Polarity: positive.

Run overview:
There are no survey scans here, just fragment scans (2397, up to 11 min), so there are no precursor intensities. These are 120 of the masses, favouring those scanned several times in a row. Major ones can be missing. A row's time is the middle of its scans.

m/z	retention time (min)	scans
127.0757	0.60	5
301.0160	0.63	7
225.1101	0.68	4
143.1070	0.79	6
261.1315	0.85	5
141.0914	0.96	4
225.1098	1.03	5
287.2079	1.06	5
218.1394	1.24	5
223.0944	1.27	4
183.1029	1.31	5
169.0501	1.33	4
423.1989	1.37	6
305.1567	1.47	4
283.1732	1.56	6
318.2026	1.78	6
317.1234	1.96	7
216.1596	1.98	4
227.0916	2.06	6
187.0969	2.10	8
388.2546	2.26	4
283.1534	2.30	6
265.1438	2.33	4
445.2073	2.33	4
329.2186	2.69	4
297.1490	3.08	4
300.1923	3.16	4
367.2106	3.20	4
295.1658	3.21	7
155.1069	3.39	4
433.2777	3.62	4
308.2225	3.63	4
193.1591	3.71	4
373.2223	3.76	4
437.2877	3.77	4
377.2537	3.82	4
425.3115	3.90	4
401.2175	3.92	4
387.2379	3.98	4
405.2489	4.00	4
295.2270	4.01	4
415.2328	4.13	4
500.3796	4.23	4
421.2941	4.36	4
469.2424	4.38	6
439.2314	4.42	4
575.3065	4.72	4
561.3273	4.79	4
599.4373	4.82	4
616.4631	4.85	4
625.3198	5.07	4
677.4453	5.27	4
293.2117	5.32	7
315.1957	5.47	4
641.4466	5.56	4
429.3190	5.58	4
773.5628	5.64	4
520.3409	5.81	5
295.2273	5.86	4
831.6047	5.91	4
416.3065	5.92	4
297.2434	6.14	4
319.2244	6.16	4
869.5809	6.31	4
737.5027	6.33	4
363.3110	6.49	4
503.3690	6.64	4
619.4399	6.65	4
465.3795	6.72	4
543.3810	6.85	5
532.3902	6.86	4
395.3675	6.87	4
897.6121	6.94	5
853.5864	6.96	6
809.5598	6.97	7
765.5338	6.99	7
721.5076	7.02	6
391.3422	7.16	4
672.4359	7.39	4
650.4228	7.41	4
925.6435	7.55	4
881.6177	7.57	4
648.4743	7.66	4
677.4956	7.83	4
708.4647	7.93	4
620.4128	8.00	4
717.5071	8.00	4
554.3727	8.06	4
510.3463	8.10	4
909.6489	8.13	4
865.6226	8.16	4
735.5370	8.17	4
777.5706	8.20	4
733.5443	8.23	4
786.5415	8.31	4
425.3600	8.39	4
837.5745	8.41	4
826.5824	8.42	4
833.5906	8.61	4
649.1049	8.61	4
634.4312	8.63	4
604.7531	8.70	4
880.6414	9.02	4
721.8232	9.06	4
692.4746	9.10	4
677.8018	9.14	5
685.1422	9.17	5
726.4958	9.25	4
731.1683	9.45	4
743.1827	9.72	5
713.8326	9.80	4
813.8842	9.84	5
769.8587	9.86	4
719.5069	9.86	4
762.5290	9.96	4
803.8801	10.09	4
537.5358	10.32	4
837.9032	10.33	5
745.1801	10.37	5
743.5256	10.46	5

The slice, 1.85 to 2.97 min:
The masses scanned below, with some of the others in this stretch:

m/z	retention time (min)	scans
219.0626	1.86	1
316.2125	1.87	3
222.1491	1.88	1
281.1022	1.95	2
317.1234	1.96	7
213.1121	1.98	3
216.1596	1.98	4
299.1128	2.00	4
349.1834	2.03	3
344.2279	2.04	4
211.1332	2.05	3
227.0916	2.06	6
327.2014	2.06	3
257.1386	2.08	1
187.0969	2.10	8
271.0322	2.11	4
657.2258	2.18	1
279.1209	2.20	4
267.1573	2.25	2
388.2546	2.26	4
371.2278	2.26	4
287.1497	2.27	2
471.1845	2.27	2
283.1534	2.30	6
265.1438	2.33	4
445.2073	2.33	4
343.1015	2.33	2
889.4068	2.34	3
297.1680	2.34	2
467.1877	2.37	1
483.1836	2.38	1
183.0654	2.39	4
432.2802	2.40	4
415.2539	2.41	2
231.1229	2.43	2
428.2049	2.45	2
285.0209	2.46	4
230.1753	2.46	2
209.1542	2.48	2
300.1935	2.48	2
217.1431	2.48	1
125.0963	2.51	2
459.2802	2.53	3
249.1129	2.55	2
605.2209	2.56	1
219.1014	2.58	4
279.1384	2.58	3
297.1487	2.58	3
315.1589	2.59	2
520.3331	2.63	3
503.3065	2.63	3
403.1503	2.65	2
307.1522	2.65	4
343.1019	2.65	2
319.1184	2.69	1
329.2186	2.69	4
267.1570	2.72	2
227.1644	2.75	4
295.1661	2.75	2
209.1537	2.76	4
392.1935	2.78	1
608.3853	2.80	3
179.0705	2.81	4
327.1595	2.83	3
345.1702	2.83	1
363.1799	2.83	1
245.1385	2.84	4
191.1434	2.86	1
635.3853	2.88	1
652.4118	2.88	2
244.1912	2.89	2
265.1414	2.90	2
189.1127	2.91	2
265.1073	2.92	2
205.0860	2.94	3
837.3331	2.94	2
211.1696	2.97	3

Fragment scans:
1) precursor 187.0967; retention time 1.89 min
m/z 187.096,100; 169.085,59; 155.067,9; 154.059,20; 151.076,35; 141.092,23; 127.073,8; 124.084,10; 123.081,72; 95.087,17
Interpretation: Ion formula C9H15O4+; adduct and structure open. A better scan would help confirm this.

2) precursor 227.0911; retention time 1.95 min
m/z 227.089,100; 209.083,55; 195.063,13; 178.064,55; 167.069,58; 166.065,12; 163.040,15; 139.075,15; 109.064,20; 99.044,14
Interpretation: Precursor loses C2H4O2 to 167.069. Low-mass fragments fit 99.044 C5H7O2+.

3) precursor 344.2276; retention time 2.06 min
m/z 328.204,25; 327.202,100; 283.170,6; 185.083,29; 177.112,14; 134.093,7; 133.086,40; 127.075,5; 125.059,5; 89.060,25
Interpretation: C14H30O8, seen as [M+NH4]+; assigned to heptaethylene glycol, OCCOCCOCCOCCOCCOCCOCCO. Estimated probability 0.93.
Possible structures for C14H30O8 [M+NH4]+ (probability):
heptaethylene glycol, OCCOCCOCCOCCOCCOCCOCCO, p=0.93
other, p=0.07
Assigned peaks:
327.202: C14H31O8+ loss of NH3
177.112: C8H17O4+ (*CCOCCOCCOCCO)
133.086: C6H13O3+ (*CCOCCOCCO)
127.075: C7H11O2+
125.059: C7H9O2+
89.060: C4H9O2+ (*CCOCCO)

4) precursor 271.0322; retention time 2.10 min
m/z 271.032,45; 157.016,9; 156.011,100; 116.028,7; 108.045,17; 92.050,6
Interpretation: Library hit: sulfamethizole; C9H10N4O2S2; [M+H]+; O=S(=O)(Nc1nnc(C)s1)c1ccc(N)cc1.
Assigned peaks:
271.032: C9H11N4O2S2+ (precursor)
156.011: C6H6NO2S+ (*S(=O)(=O)c1ccc(N)cc1)
116.028: C3H6N3S+
108.045: C6H6NO+
92.050: C6H6N+ (*c1ccc(N)cc1)

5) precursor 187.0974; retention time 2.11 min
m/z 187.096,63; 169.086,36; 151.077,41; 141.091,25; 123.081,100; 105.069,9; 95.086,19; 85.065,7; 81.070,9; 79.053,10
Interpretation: Ion C9H15O4+, likely [M+H]+ of C9H14O4; structure open. Estimated probability 0.95.
Possible structures for C9H14O4 [M+H]+ (probability):
3-(7-oxooxepan-2-yl)propanoic acid, O=C(O)CCC1CCCCC(=O)O1, p=0.06
other, p=0.94
Assigned peaks:
187.096: C9H15O4+ (precursor)
169.086: C9H13O3+ loss of H2O
141.091: C8H13O2+ loss of CH2O2
123.081: C8H11O+ loss of CH2O2 + H2O
105.069: C8H9+
95.086: C7H11+ loss of C2H4O4
85.065: C5H9O+
81.070: C6H9+
79.053: C6H7+

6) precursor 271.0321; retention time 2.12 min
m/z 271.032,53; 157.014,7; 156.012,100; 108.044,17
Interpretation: C9H10N4O2S2, seen as [M+H]+. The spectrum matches sulfamethizole, c1cc(N)ccc1S(=O)(=O)Nc1nnc(C)s1 (MSI level 2). Belongs to Benzenoids / Benzene and substituted derivatives.
Assigned peaks:
271.032: C9H11N4O2S2+ (precursor)
156.012: C6H6NO2S+ (*S(=O)(=O)c1ccc(N)cc1)
108.044: C6H6NO+

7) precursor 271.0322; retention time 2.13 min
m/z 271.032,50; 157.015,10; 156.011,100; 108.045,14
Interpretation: sulfamethizole, C9H10N4O2S2, [M+H]+, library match (level 2). SMILES Cc1nnc(NS(=O)(=O)c2ccc(N)cc2)s1. Compound class: Benzenoids / Benzene and substituted derivatives.
Assigned peaks:
271.032: C9H11N4O2S2+ (precursor)
156.011: C6H6NO2S+ (*S(=O)(=O)c1ccc(N)cc1)
108.045: C6H6NO+

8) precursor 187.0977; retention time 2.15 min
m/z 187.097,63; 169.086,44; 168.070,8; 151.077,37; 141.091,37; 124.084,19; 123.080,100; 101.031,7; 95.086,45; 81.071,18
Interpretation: Ion C9H15O4+, likely [M+H]+ of C9H14O4; structure open. Estimated probability 0.95.
Possible structures for C9H14O4 [M+H]+ (probability):
3-(7-oxooxepan-2-yl)propanoic acid, O=C(O)CCC1CCCCC(=O)O1, p=0.06
other, p=0.94
Assigned peaks:
187.097: C9H15O4+ (precursor)
169.086: C9H13O3+ loss of H2O
141.091: C8H13O2+ loss of CH2O2
123.080: C8H11O+ loss of CH2O2 + H2O
95.086: C7H11+ loss of C2H4O4

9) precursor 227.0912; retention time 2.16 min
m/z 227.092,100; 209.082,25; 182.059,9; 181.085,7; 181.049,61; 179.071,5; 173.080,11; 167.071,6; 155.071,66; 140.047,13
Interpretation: Ion C11H15O5+, likely [M+H]+ of C11H14O5; structure open. Estimated probability 0.95. Class: Organooxygen compounds.
Possible structures for C11H14O5 [M+H]+ (probability):
COc1cc(C(=O)CCO)cc(OC)c1O, p=0.33
3-hydroxy-1-(2-hydroxy-4,5-dimethoxyphenyl)propan-1-one, COc1cc(O)c(C(=O)CCO)cc1OC, p=0.15
3-hydroxy-1-(3-hydroxy-4,5-dimethoxyphenyl)propan-1-one, COc1cc(C(=O)CCO)cc(O)c1OC, p=0.06
3-hydroxy-1-(2-hydroxy-4,6-dimethoxyphenyl)propan-1-one, COc1cc(O)c(C(=O)CCO)c(OC)c1, p=0.03
other, p=0.43
Assigned peaks:
227.092: C11H15O5+ (precursor)
181.085: C10H13O3+ loss of CH2O2
181.049: C9H9O4+ loss of C2H6O
179.071: C10H11O3+ loss of CH4O2
173.080: C8H13O4+ loss of C3H2O
167.071: C9H11O3+ loss of C2H4O2
155.071: C8H11O3+ loss of C3H4O2
140.047: C7H8O3+•

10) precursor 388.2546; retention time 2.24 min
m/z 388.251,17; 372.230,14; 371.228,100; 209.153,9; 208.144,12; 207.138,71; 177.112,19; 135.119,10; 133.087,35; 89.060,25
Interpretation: Ion formula C16H38NO9+; adduct and structure open. Estimated probability 1.00. Class: Organooxygen compounds.
Assigned peaks:
388.251: C16H38NO9+ (precursor)
371.228: C16H35O9+ loss of NH3
209.153: C13H21O2+
207.138: C13H19O2+
177.112: C8H17O4+
89.060: C4H9O2+

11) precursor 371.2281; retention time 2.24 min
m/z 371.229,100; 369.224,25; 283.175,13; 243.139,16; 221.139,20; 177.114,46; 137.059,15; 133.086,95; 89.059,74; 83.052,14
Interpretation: Ion formula C16H35O9+; adduct and structure open. Estimated probability 0.98.
Assigned peaks:
371.229: C16H35O9+ (precursor)
283.175: C12H27O7+ loss of C4H8O2
221.139: C10H21O5+
137.059: C8H9O2+
133.086: C6H13O3+
89.059: C4H9O2+

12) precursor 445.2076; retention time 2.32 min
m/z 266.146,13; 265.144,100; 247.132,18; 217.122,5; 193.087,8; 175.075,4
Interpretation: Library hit: CC(C=CC1(O)C2(C)COC1(C)CC(OC1OC(CO)C(O)C(O)C1O)C2)=CC(=O)O; C21H32O10; [M+H]+. Stereochemistry is not determined.
Assigned peaks:
265.144: C15H21O4+
247.132: C15H19O3+
217.122: C14H17O2+

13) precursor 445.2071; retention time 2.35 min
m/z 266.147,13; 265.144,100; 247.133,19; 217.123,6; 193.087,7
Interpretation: Level 2: C21H32O10 | [M+H]+ | CC(C=CC1(O)C2(C)COC1(C)CC(OC1OC(CO)C(O)C(O)C1O)C2)=CC(=O)O No standard was run, so an isomer is possible.
Assigned peaks:
265.144: C15H21O4+
247.133: C15H19O3+
217.123: C14H17O2+

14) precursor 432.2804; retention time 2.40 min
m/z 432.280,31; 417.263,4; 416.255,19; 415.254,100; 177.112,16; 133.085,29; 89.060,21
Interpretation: Ion formula C18H42NO10+; adduct and structure open. This ion alone may not settle the call. Estimated probability 0.91.
Assigned peaks:
432.280: C18H42NO10+ (precursor)
415.254: C18H39O10+ loss of NH3
177.112: C8H17O4+
133.085: C6H13O3+
89.060: C4H9O2+

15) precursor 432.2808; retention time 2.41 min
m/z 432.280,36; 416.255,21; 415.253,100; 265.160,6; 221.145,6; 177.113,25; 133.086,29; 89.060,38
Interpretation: Ion formula C18H42NO10+; adduct and structure open. This ion alone may not settle the call. Estimated probability 0.93.
Assigned peaks:
432.280: C18H42NO10+ (precursor)
415.253: C18H39O10+ loss of NH3
133.086: C6H13O3+
89.060: C4H9O2+

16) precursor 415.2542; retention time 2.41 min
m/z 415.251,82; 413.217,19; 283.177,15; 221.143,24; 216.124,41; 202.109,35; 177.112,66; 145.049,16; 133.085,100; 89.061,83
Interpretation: Ion formula C18H39O10+; adduct and structure open. A better scan would help confirm this.

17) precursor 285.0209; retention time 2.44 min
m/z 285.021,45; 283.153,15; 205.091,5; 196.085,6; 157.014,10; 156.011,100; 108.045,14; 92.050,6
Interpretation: [M+H]+ of C10H9ClN4O2S, probably Sulfachloropyridazine, Nc1ccc(S(=O)(=O)Nc2ccc(Cl)nn2)cc1. Estimated probability 0.78.
Possible structures for C10H9ClN4O2S [M+H]+ (probability):
Sulfachloropyridazine, Nc1ccc(S(=O)(=O)Nc2ccc(Cl)nn2)cc1, p=0.78
Sulfaclozine, Nc1ccc(S(=O)(=O)Nc2cncc(Cl)n2)cc1, p=0.15
other, p=0.07
Assigned peaks:
285.021: C10H10ClN4O2S+ (precursor)
156.011: C6H6NO2S+ (*S(=O)(=O)c1ccc(N)cc1)
108.045: C6H6NO+
92.050: C6H6N+ (*c1ccc(N)cc1)

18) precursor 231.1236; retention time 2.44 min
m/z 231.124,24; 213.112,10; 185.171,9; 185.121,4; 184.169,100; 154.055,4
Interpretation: Ion formula C11H19O5+; adduct and structure open. A better scan would help confirm this. Much of the strong signal is not assigned to this ion.

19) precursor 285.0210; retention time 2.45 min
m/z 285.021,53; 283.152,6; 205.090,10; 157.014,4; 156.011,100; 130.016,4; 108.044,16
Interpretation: [M+H]+ of C10H9ClN4O2S; best candidate, uncertain: Sulfaclozine, Nc1ccc(S(=O)(=O)Nc2cncc(Cl)n2)cc1. Estimated probability 0.54. Class: Benzene and substituted derivatives. A better scan would help confirm this.
Possible structures for C10H9ClN4O2S [M+H]+ (probability):
Sulfaclozine, Nc1ccc(S(=O)(=O)Nc2cncc(Cl)n2)cc1, p=0.54
Sulfachloropyridazine, Nc1ccc(S(=O)(=O)Nc2ccc(Cl)nn2)cc1, p=0.32
other, p=0.14
Assigned peaks:
285.021: C10H10ClN4O2S+ (precursor)
156.011: C6H6NO2S+
130.016: C4H5ClN3+
108.044: C6H6NO+

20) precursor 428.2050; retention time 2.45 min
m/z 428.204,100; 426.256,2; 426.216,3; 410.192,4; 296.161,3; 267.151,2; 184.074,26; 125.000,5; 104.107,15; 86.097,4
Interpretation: Likely the lipid LPC 9:1;O2 (C17H34NO9P, [M+H]+). Estimated probability 0.75.
Assigned peaks:
428.204: C17H35NO9P+ (precursor)
410.192: C17H33NO8P+ loss of H2O
296.161: C12H27NO5P+
125.000: C2H6O4P+
104.107: C5H14NO+
86.097: C5H12N+

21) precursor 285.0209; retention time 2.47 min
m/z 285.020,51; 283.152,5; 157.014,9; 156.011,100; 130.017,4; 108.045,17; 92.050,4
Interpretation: [M+H]+ of C10H9ClN4O2S, probably Sulfachloropyridazine, Nc1ccc(S(=O)(=O)Nc2ccc(Cl)nn2)cc1. Estimated probability 0.90. Class: Benzene and substituted derivatives.
Possible structures for C10H9ClN4O2S [M+H]+ (probability):
Sulfachloropyridazine, Nc1ccc(S(=O)(=O)Nc2ccc(Cl)nn2)cc1, p=0.90
Sulfaclozine, Nc1ccc(S(=O)(=O)Nc2cncc(Cl)n2)cc1, p=0.04
other, p=0.06
Assigned peaks:
285.020: C10H10ClN4O2S+ (precursor)
156.011: C6H6NO2S+ (*S(=O)(=O)c1ccc(N)cc1)
130.017: C4H5ClN3+ (*Nc1ccc(Cl)nn1)
108.045: C6H6NO+
92.050: C6H6N+ (*c1ccc(N)cc1)

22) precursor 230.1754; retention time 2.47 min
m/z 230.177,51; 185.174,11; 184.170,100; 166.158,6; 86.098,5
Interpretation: Precursor loses CH2O2 to 184.170. Tentative formulas, best first: C12H24NO3+ 0.67. Top candidate: [M+H]+ of C12H23NO3.

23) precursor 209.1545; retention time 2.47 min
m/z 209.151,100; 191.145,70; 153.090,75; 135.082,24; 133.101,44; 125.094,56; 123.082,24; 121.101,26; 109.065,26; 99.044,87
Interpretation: Low-mass fragments fit 133.101 C10H13+, 121.101 C9H13+, 109.065 C7H9O+, 99.044 C5H7O2+.

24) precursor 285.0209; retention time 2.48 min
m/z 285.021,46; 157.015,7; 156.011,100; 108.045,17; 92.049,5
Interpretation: C10H9ClN4O2S, seen as [M+H]+; assigned to Sulfachloropyridazine, Nc1ccc(S(=O)(=O)Nc2ccc(Cl)nn2)cc1. Estimated probability 0.90.
Possible structures for C10H9ClN4O2S [M+H]+ (probability):
Sulfachloropyridazine, Nc1ccc(S(=O)(=O)Nc2ccc(Cl)nn2)cc1, p=0.90
Sulfaclozine, Nc1ccc(S(=O)(=O)Nc2cncc(Cl)n2)cc1, p=0.04
other, p=0.06
Assigned peaks:
285.021: C10H10ClN4O2S+ (precursor)
156.011: C6H6NO2S+ (*S(=O)(=O)c1ccc(N)cc1)
108.045: C6H6NO+
92.049: C6H6N+ (*c1ccc(N)cc1)

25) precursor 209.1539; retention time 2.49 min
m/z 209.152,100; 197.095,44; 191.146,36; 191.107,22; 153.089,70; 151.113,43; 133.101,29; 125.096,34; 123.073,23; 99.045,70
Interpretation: Best ion formula, uncertain: C13H21O2+.

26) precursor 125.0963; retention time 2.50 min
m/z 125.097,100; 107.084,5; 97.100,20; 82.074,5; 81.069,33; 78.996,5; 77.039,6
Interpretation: Ion formula C8H13O+; adduct and structure open. A better scan would help confirm this. Estimated probability 0.98.
Possible structures for C8H12O [M+H]+ (probability):
2,4-dimethylhexa-1,4-dien-3-one, C=C(C)C(=O)C(C)=CC, p=0.14
2-ethylidene-4-methylpent-3-enal, CC=C(C=O)C=C(C)C, p=0.04
3,5-dimethylhexa-2,4-dienal, CC(C)=CC(C)=CC=O, p=0.03
2-methylhepta-2,5-dienal, CC=CCC=C(C)C=O, p=0.03
other, p=0.76
Assigned peaks:
125.097: C8H13O+ (precursor)
97.100: C7H13+ loss of CO
81.069: C6H9+ loss of C2H4O
77.039: C6H5+

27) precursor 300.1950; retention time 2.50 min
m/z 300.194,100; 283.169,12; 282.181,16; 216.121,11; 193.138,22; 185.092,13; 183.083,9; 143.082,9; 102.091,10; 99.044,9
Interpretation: Precursor loses NH3 to 283.169. Low-mass fragments fit 102.091 C5H12NO+, 99.044 C5H7O2+.

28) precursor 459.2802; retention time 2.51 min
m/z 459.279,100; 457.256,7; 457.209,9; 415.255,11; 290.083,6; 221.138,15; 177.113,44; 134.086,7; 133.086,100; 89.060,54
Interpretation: [M+H]+ of C20H42O11, probably decaethylene glycol, OCCOCCOCCOCCOCCOCCOCCOCCOCCOCCO. A better scan would help confirm this. Estimated probability 0.77.
Possible structures for C20H42O11 [M+H]+ (probability):
decaethylene glycol, OCCOCCOCCOCCOCCOCCOCCOCCOCCOCCO, p=0.77
COC(COCCOCCOCCOCCOCCOCCOCCOCCO)OC, p=0.03
other, p=0.20
Assigned peaks:
459.279: C20H43O11+ (precursor)
221.138: C10H21O5+ (*CCOCCOCCOCCOCCO)
133.086: C6H13O3+ (*CCOCCOCCO)
89.060: C4H9O2+ (*CCOCCO)

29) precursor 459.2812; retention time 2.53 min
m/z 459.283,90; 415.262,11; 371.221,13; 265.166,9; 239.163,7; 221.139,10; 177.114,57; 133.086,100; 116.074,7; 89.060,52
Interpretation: Low-mass fragments fit 133.086 C6H13O3+, 89.060 C4H9O2+. Often a marker: 133.086 (polyethylene glycol unit), 89.060 (polyethylene glycol unit); isomers are possible.

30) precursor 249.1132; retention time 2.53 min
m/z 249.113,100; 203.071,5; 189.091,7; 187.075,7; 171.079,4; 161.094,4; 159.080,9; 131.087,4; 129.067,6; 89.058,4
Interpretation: Ion formula C14H17O4+; adduct and structure open. A better scan would help confirm this.

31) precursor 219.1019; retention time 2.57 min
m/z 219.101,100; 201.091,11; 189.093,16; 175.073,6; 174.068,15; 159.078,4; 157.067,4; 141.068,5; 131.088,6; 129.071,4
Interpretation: Ion formula C13H15O3+; adduct and structure open. A better scan would help confirm this.

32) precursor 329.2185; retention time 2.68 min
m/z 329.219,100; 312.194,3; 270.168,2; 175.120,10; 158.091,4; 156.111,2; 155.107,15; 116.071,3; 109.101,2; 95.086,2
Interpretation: Ion C15H29N4O4+, likely [M+H]+ of C15H28N4O4; structure open. Estimated probability 0.95. Class: Carboxylic acids and derivatives.
Assigned peaks:
329.219: C15H29N4O4+ (precursor)
270.168: C12H22N4O3+•
175.120: C6H15N4O2+
158.091: C6H12N3O2+
155.107: C9H15O2+
116.071: C5H10NO2+
109.101: C8H13+
95.086: C7H11+

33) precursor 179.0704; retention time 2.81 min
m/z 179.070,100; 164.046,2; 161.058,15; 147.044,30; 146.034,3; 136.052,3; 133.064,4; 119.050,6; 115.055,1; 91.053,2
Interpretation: Neutral formula C10H10O3 ([M+H]+); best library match Coniferyl aldehyde, SMILES COc1cc(C=CC=O)ccc1O. Belongs to Benzenoids / Phenols.
Assigned peaks:
179.070: C10H11O3+ (precursor)
161.058: C10H9O2+ loss of H2O
147.044: C9H7O2+ coumaroyl acylium
133.064: C9H9O+ loss of CH2O2
119.050: C8H7O+ loss of C2H4O2
115.055: C9H7+ loss of CH2O2 + H2O
91.053: C7H7+ benzyl/tropylium

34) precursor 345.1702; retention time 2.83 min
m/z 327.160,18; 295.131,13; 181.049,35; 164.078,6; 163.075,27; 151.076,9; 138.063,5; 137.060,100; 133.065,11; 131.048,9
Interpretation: Ion formula C20H25O5+; adduct and structure open. Estimated probability 1.00. Class: Dibenzylbutane lignans.
Assigned peaks:
327.160: C20H23O4+ loss of H2O
295.131: C19H19O3+
181.049: C9H9O4+
163.075: C10H11O2+
151.076: C9H11O2+
137.060: C8H9O2+
133.065: C9H9O+
131.048: C9H7O+

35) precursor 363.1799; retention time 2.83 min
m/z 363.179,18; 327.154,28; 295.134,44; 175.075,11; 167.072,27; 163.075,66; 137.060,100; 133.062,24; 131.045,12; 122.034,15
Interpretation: [M+H]+ of C20H26O6; a weak lead is Secoisolariciresinol, COc1cc(CC(CO)C(CO)Cc2ccc(O)c(OC)c2)ccc1O or something close to it. A better scan would help confirm this. Estimated probability 0.52.
Possible structures for C20H26O6 [M+H]+ (probability):
Secoisolariciresinol, COc1cc(CC(CO)C(CO)Cc2ccc(O)c(OC)c2)ccc1O, p=0.32
Tetrahydrodehydrodiconiferyl alcohol, COc1cc(CC(CO)c2cc(CCCO)cc(OC)c2O)ccc1O, p=0.11
COc1cc(CC(CO)C(CO)Cc2ccc(O)c(CO)c2)ccc1O, p=0.06
other, p=0.51
Assigned peaks:
363.179: C20H27O6+ (precursor)
175.075: C11H11O2+
163.075: C10H11O2+
137.060: C8H9O2+

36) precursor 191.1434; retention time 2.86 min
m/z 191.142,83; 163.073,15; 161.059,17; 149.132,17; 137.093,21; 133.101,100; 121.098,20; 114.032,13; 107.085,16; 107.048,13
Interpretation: Ion formula C13H19O+; adduct and structure open. Estimated probability 0.96.
Possible structures for C13H18O [M+H]+ (probability):
4-(2,4,4-trimethylcyclohexa-1,5-dien-1-yl)but-3-en-2-one, CC(=O)C=CC1=C(C)CC(C)(C)C=C1, p=0.05
Megastigmatrienone, C=CC=CC1C(C)=CC(=O)CC1(C)C, p=0.04
4,6-dimethyltricyclo[3.3.3.01,5]undec-3-en-2-one, CC1=CC(=O)C23CCCC12C(C)CC3, p=0.03
other, p=0.88
Assigned peaks:
191.142: C13H19O+ (precursor)
149.132: C11H17+ loss of C2H2O
133.101: C10H13+ loss of C3H6O
107.085: C8H11+ loss of C5H8O

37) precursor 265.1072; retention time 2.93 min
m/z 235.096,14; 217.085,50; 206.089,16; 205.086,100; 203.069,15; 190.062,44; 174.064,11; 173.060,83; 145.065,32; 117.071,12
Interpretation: Ion formula C14H17O5+; adduct and structure open. Estimated probability 1.00.
Assigned peaks:
235.096: C13H15O4+ loss of CH2O
217.085: C13H13O3+ loss of CH4O2
205.086: C12H13O3+ loss of C2H4O2
190.062: C11H10O3+•
173.060: C11H9O2+ loss of C3H8O3
145.065: C10H9O+
117.071: C9H9+

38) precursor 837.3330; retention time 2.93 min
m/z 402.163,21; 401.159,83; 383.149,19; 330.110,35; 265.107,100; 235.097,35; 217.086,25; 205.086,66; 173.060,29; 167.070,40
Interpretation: Ion formula C44H53O16+; adduct and structure open. Estimated probability 1.00.
Assigned peaks:
401.159: C22H25O7+
383.149: C22H23O6+
330.110: C18H18O6+•
265.107: C14H17O5+
235.097: C13H15O4+
217.086: C13H13O3+
205.086: C12H13O3+
173.060: C11H9O2+
167.070: C9H11O3+

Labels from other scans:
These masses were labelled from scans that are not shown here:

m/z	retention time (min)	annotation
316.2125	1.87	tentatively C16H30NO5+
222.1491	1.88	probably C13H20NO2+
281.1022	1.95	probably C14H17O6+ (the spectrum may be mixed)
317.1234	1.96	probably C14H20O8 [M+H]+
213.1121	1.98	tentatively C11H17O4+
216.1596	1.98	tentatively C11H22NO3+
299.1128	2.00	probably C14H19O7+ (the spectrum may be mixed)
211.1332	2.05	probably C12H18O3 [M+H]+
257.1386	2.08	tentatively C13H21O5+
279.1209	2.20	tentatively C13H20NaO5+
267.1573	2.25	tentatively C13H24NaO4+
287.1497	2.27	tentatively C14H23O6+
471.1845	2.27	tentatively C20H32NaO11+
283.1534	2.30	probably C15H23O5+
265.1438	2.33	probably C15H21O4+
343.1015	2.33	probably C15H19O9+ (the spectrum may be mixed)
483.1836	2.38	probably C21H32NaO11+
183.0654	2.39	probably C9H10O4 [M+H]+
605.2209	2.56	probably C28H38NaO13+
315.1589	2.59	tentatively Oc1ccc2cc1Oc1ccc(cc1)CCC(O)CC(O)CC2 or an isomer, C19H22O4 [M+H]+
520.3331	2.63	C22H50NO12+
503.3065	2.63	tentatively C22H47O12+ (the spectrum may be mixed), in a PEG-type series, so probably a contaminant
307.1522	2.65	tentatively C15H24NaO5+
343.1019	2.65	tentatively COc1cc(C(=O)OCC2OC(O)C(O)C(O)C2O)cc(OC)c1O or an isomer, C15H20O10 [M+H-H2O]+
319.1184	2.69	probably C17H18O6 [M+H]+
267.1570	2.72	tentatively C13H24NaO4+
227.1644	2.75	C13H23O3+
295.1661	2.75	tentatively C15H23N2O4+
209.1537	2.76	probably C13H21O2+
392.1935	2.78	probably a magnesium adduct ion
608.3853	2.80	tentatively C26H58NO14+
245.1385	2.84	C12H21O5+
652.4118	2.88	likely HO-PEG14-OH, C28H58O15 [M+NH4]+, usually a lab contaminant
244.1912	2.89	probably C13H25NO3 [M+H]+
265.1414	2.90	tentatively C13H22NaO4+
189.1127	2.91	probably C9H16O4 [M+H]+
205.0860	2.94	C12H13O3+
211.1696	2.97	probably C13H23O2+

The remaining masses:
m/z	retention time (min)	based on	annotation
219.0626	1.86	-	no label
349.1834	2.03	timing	probably [M+Na]+ of the molecule that gives 344.2279 (heptaethylene glycol), usually a lab contaminant
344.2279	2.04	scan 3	heptaethylene glycol, C14H30O8 [M+NH4]+, usually a lab contaminant
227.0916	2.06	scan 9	probably C11H14O5 [M+H]+
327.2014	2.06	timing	probably [M+H]+ of the molecule that gives 344.2279 (heptaethylene glycol), usually a lab contaminant
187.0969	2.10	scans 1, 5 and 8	probably C9H14O4 [M+H]+
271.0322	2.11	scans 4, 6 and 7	putatively sulfamethizole, C9H10N4O2S2 [M+H]+, often an added standard
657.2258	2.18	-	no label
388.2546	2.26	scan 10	C16H38NO9+
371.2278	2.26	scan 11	C16H35O9+, in a PEG-type series, so probably a contaminant
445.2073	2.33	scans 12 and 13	putatively CC(C=CC1(O)C2(C)COC1(C)CC(OC1OC(CO)C(O)C(O)C1O)C2)=CC(=O)O or an isomer, C21H32O10 [M+H]+
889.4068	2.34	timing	probably [2M+H]+ of the molecule that gives 445.2073 (C21H32O10)
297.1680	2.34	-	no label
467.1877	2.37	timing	probably [M+Na]+ of the molecule that gives 445.2073 (C21H32O10)
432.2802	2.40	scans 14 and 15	probably C18H42NO10+
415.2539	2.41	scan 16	probably C18H39O10+, in a PEG-type series, so probably a contaminant
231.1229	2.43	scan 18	probably C11H19O5+ (the spectrum may be mixed)
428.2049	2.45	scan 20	likely LPC 9:1;O2, C17H34NO9P [M+H]+
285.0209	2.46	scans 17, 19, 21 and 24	likely Sulfachloropyridazine, C10H9ClN4O2S [M+H]+, often an added standard
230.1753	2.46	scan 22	no label
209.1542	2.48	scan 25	tentatively C13H21O2+
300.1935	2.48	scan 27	no label
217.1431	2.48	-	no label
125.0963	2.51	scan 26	probably C8H13O+
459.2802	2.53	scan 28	likely decaethylene glycol, C20H42O11 [M+H]+, usually a lab contaminant
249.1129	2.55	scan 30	probably C14H17O4+
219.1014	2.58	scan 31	probably C13H15O3+
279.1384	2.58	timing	probably [M+H-2H2O]+ of the molecule that gives 315.1589 (tentatively Oc1ccc2cc1Oc1ccc(cc1)CCC(O)CC(O)CC2 or an isomer)
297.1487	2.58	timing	probably [M+H-H2O]+ of the molecule that gives 315.1589 (tentatively Oc1ccc2cc1Oc1ccc(cc1)CCC(O)CC(O)CC2 or an isomer)
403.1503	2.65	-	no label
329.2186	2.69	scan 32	probably C15H28N4O4 [M+H]+
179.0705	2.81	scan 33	putatively Coniferyl aldehyde, C10H10O3 [M+H]+
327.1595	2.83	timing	probably [M+H-2H2O]+ of the molecule that gives 363.1799 (tentatively Secoisolariciresinol or an isomer)
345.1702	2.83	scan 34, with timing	probably [M+H-H2O]+ of the molecule that gives 363.1799 (tentatively Secoisolariciresinol or an isomer)
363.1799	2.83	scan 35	tentatively Secoisolariciresinol or an isomer, C20H26O6 [M+H]+
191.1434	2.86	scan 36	C13H19O+
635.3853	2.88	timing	probably [M+H]+ of the molecule that gives 652.4118 (likely HO-PEG14-OH), usually a lab contaminant
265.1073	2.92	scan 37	C14H17O5+
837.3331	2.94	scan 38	C44H53O16+

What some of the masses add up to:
- At 2.04 min, 3 masses probably come from one molecule, heptaethylene glycol (C14H30O8), usually a lab contaminant: 344.2279 [M+NH4]+, 327.2014 [M+H]+ and 349.1834 [M+Na]+.
- At 2.33 min, 3 masses probably come from one molecule, putatively CC(C=CC1(O)C2(C)COC1(C)CC(OC1OC(CO)C(O)C(O)C1O)C2)=CC(=O)O or an isomer (C21H32O10): 445.2073 [M+H]+, 467.1877 [M+Na]+ and 889.4068 [2M+H]+.
- At 2.59 min, 3 masses probably come from one molecule, tentatively Oc1ccc2cc1Oc1ccc(cc1)CCC(O)CC(O)CC2 or an isomer (C19H22O4): 315.1589 [M+H]+, 297.1487 [M+H-H2O]+ and 279.1384 [M+H-2H2O]+.
- At 2.83 min, 3 masses probably come from one molecule, tentatively Secoisolariciresinol or an isomer (C20H26O6): 363.1799 [M+H]+, 345.1702 [M+H-H2O]+ and 327.1595 [M+H-2H2O]+.
- At 2.88 min, 2 masses probably come from one molecule, likely HO-PEG14-OH (C28H58O15), usually a lab contaminant: 652.4118 [M+NH4]+ and 635.3853 [M+H]+.